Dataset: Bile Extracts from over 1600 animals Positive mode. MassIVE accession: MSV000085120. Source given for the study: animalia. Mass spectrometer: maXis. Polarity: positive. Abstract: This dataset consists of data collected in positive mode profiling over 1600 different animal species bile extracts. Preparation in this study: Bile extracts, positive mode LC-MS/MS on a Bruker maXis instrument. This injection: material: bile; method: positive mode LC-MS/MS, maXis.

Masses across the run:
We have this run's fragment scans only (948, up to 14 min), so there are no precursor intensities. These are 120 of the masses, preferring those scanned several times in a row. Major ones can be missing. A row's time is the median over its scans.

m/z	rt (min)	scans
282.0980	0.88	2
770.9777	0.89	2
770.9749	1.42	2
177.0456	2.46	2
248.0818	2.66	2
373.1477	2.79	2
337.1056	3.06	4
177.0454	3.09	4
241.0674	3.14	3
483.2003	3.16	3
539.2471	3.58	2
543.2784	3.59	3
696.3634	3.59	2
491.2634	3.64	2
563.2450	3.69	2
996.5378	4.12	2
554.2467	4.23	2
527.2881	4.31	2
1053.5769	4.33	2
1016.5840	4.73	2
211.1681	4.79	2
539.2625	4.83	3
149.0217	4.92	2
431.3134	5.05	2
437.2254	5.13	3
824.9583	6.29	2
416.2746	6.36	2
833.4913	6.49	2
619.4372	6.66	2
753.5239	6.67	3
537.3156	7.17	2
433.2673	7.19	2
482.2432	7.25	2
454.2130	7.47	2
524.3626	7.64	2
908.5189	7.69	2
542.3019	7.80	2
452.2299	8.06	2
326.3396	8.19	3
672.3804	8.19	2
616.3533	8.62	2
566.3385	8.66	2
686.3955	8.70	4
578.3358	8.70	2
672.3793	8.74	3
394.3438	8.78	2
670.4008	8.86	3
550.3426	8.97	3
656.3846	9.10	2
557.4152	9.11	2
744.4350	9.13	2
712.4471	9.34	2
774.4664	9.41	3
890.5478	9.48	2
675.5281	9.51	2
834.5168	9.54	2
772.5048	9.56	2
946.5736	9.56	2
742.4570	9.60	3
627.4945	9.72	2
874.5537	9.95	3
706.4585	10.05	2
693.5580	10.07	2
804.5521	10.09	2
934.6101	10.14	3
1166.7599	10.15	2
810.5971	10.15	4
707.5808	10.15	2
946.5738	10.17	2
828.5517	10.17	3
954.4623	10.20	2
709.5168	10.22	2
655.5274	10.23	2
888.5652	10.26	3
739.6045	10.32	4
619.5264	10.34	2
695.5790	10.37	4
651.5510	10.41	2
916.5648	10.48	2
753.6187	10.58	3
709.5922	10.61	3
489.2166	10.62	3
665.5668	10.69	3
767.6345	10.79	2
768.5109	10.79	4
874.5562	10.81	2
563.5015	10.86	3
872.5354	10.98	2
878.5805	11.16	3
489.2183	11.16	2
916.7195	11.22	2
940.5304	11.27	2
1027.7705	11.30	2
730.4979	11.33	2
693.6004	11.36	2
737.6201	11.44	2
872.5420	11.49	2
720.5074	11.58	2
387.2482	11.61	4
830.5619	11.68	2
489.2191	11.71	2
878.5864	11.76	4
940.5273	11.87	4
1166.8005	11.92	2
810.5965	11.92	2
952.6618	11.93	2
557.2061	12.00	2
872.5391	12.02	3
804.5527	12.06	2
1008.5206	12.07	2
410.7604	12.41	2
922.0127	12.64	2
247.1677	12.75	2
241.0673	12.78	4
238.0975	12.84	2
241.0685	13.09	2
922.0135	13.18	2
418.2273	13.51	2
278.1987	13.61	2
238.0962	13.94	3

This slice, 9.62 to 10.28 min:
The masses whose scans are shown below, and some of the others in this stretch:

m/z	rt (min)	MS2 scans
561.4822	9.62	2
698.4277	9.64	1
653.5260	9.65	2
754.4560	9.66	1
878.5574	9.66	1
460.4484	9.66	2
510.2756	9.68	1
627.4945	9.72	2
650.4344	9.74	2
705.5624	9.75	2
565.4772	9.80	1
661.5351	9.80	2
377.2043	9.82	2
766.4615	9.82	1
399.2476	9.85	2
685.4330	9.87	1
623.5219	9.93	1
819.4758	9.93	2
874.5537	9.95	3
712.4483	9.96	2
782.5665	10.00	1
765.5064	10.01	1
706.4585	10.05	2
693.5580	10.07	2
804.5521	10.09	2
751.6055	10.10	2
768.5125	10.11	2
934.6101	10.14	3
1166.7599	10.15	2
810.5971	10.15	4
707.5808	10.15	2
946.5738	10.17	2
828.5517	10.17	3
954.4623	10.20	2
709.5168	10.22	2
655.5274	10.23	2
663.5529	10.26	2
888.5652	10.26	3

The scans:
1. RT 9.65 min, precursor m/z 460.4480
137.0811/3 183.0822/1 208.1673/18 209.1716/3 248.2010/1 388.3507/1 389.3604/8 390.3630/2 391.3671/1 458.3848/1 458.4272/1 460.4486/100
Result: Ion formula probably C31H58NO+.
Annotated peaks: 460.4486 = precursor | 208.1673 = C13H22NO+

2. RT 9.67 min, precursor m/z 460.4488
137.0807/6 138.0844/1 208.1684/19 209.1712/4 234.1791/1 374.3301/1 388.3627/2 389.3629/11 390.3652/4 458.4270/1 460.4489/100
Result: Ion formula probably C31H58NO+.
Annotated peaks: 460.4489 = precursor | 389.3629 = C26H47NO+• | 208.1684 = C13H22NO+

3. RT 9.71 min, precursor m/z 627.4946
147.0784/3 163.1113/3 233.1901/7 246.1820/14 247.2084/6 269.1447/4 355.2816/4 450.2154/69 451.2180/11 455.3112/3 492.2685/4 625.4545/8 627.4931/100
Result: Ion formula probably C38H68NaO5+. This scan alone may not settle the call.

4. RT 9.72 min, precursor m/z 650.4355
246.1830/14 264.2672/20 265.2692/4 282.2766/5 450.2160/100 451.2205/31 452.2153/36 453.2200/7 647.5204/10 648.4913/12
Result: Ion formula probably C33H65NO9P+. The call may need more than this one scan. Much of the strong signal is not assigned to this ion.

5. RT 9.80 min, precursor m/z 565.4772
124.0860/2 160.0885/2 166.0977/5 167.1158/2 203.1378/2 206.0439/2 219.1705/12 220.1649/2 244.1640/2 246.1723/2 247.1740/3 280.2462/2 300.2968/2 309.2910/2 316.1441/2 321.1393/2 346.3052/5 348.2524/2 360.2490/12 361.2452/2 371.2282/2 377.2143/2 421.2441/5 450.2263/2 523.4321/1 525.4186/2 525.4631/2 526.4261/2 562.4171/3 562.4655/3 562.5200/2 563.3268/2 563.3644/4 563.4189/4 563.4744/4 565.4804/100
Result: Fragments with one fitting formula: 124.0860 C6H10N3+. No formula scored well. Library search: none.

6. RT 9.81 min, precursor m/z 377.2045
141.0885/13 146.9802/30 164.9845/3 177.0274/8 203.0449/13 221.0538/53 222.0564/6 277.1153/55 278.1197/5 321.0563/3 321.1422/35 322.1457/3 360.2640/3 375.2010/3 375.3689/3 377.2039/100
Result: C16H35NaO6P+; most likely C16H35O6P as [M+Na]+. No structure assigned.
Annotated peaks: 377.2039 = precursor | 321.1422 = C12H27NaO6P+ | 277.1153 = C10H23NaO5P+ | 221.0538 = C6H15NaO5P+ | 177.0274 = C4H11NaO4P+ | 146.9802 = C2H5NaO4P+ | 141.0885 = C6H14NaO2+
Candidates for C16H35O6P [M+Na]+, with the chance of each: 0.22 CCCCOCCOP(=O)(OCCCC)OCCOCCCC (in silico) | 0.78 not listed

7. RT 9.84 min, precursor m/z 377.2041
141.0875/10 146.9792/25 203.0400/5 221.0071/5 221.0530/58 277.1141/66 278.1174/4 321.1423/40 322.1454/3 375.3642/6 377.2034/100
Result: C16H35NaO6P+; most likely C16H35O6P as [M+Na]+. No structure assigned. Class: Organic phosphoric acids and derivatives.
Annotated peaks: 377.2034 = precursor | 321.1423 = C12H27NaO6P+ | 221.0530 = C6H15NaO5P+ | 141.0875 = C6H14NaO2+
Candidates for C16H35O6P [M+Na]+, with the chance of each: 0.22 CCCCOCCOP(=O)(OCCCC)OCCOCCCC (in silico) | 0.78 not listed

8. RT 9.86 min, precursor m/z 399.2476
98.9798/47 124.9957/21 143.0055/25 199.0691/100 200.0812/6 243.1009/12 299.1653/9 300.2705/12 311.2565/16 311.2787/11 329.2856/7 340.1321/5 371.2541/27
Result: Ion formula probably C18H40O7P+.

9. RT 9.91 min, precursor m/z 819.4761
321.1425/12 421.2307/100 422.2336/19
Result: Ion formula C36H78NaO14P2+; adduct and structure open. Class: Organic phosphoric acids and derivatives.

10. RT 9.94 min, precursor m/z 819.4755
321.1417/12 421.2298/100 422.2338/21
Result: Ion formula C36H78NaO14P2+; adduct and structure open. Class: Organic phosphoric acids and derivatives.
Annotated peaks: 321.1417 = C12H27NaO6P+

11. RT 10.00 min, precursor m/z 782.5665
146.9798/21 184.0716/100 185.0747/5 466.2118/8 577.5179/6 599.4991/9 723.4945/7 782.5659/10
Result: Ion formula C42H82NNaO8P+; adduct and structure open.
Annotated peaks: 782.5659 = precursor | 146.9798 = C2H5NaO4P+

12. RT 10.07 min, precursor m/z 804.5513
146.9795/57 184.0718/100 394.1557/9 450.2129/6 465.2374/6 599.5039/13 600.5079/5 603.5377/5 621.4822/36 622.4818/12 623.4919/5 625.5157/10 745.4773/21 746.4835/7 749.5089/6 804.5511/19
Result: Ion formula C44H80NNaO8P+; adduct and structure open.
Annotated peaks: 804.5511 = precursor | 749.5089 = C43H74O8P+ | 599.5039 = C42H65NO+• | 465.2374 = C25H38O6P+

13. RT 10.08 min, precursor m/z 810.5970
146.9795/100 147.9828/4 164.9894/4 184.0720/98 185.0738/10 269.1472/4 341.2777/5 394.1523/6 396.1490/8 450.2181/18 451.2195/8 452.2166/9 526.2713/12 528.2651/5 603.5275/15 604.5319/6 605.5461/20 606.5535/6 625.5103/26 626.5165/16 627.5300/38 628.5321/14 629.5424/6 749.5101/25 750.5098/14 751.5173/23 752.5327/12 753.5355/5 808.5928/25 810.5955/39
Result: Ion formula C44H86NNaO8P+; adduct and structure open.
Annotated peaks: 810.5955 = precursor | 751.5173 = C41H77NaO8P+ | 629.5424 = C39H74NaO4+ | 528.2651 = C24H44NNaO8P+ | 450.2181 = C18H38NNaO8P+ | 341.2777 = C22H38NaO+

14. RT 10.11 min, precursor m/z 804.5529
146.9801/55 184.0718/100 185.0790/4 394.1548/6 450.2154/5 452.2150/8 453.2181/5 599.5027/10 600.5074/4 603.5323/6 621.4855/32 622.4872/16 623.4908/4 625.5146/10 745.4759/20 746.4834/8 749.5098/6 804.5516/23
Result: Ion formula C44H80NNaO8P+; adduct and structure open. Class: Glycerophospholipids.
Annotated peaks: 804.5516 = precursor | 749.5098 = C43H74O8P+ | 745.4759 = C41H71NaO8P+ | 621.4855 = C41H65O4+ | 603.5323 = C39H71O4+ | 185.0790 = C9H13O4+ | 146.9801 = C2H5NaO4P+

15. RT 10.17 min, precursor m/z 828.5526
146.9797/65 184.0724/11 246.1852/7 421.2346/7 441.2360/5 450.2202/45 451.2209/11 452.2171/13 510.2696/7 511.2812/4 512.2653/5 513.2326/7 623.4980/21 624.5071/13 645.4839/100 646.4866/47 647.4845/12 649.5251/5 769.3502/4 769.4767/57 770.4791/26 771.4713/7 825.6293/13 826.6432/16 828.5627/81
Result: Ion formula C46H80NNaO8P+; adduct and structure open.
Annotated peaks: 513.2326 = C27H39NaO6P+ | 510.2696 = C28H42NNaO4P+ | 421.2346 = C27H33O4+

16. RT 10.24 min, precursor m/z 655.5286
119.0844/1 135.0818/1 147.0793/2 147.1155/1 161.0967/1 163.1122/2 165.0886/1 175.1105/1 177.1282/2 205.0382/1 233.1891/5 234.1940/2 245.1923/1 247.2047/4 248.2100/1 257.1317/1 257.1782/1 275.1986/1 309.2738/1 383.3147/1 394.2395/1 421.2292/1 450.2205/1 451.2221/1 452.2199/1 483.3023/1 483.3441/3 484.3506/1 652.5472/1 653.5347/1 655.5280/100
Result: Fragments with one fitting formula: 147.1155 C11H15+, 119.0844 C9H11+. No formula scored well. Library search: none.

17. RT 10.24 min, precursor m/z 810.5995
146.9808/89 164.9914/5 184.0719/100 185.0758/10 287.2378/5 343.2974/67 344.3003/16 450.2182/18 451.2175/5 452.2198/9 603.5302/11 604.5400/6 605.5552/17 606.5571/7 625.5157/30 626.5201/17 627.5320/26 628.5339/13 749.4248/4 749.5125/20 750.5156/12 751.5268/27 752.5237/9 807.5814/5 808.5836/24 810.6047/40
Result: Probably PC 38:4, C46H84NO8P, as [M+H]+.
Annotated peaks: 810.6047 = precursor | 750.5156 = C43H75O8P+• | 627.5320 = C41H71O4+ | 626.5201 = C37H73NO4P+ | 604.5400 = C35H75NO4P+ | 603.5302 = C39H71O4+ | 343.2974 = C24H39O+ | 184.0719 = C5H15NO4P+

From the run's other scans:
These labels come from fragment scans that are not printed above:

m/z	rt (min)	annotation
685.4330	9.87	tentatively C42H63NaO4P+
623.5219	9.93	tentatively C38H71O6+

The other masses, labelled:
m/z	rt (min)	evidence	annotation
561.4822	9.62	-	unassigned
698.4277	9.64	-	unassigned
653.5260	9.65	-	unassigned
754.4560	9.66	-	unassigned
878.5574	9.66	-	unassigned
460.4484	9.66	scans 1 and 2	tentatively C31H58NO+
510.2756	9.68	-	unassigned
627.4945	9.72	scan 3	tentatively C38H68NaO5+
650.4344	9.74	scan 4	tentatively C33H65NO9P+ (the spectrum may be mixed)
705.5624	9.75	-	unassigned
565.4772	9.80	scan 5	unassigned
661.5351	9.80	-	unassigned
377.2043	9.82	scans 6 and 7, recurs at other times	probably C16H35O6P [M+Na]+ (perhaps background, or a peak's tail)
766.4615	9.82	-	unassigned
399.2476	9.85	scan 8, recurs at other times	tentatively C18H40O7P+ (perhaps background, or a peak's tail)
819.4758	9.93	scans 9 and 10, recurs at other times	C36H78NaO14P2+ (perhaps background, or a peak's tail)
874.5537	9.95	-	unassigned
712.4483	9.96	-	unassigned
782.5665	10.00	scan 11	C42H82NNaO8P+
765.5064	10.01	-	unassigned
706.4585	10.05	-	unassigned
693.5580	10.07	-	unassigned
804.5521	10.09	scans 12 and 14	C44H80NNaO8P+
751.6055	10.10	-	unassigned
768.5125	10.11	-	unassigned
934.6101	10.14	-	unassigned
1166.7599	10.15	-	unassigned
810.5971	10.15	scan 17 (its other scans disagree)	likely PC 38:4, C46H84NO8P [M+H]+
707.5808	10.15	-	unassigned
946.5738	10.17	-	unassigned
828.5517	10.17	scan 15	C46H80NNaO8P+
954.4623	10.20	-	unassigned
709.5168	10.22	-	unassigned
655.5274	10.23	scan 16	unassigned
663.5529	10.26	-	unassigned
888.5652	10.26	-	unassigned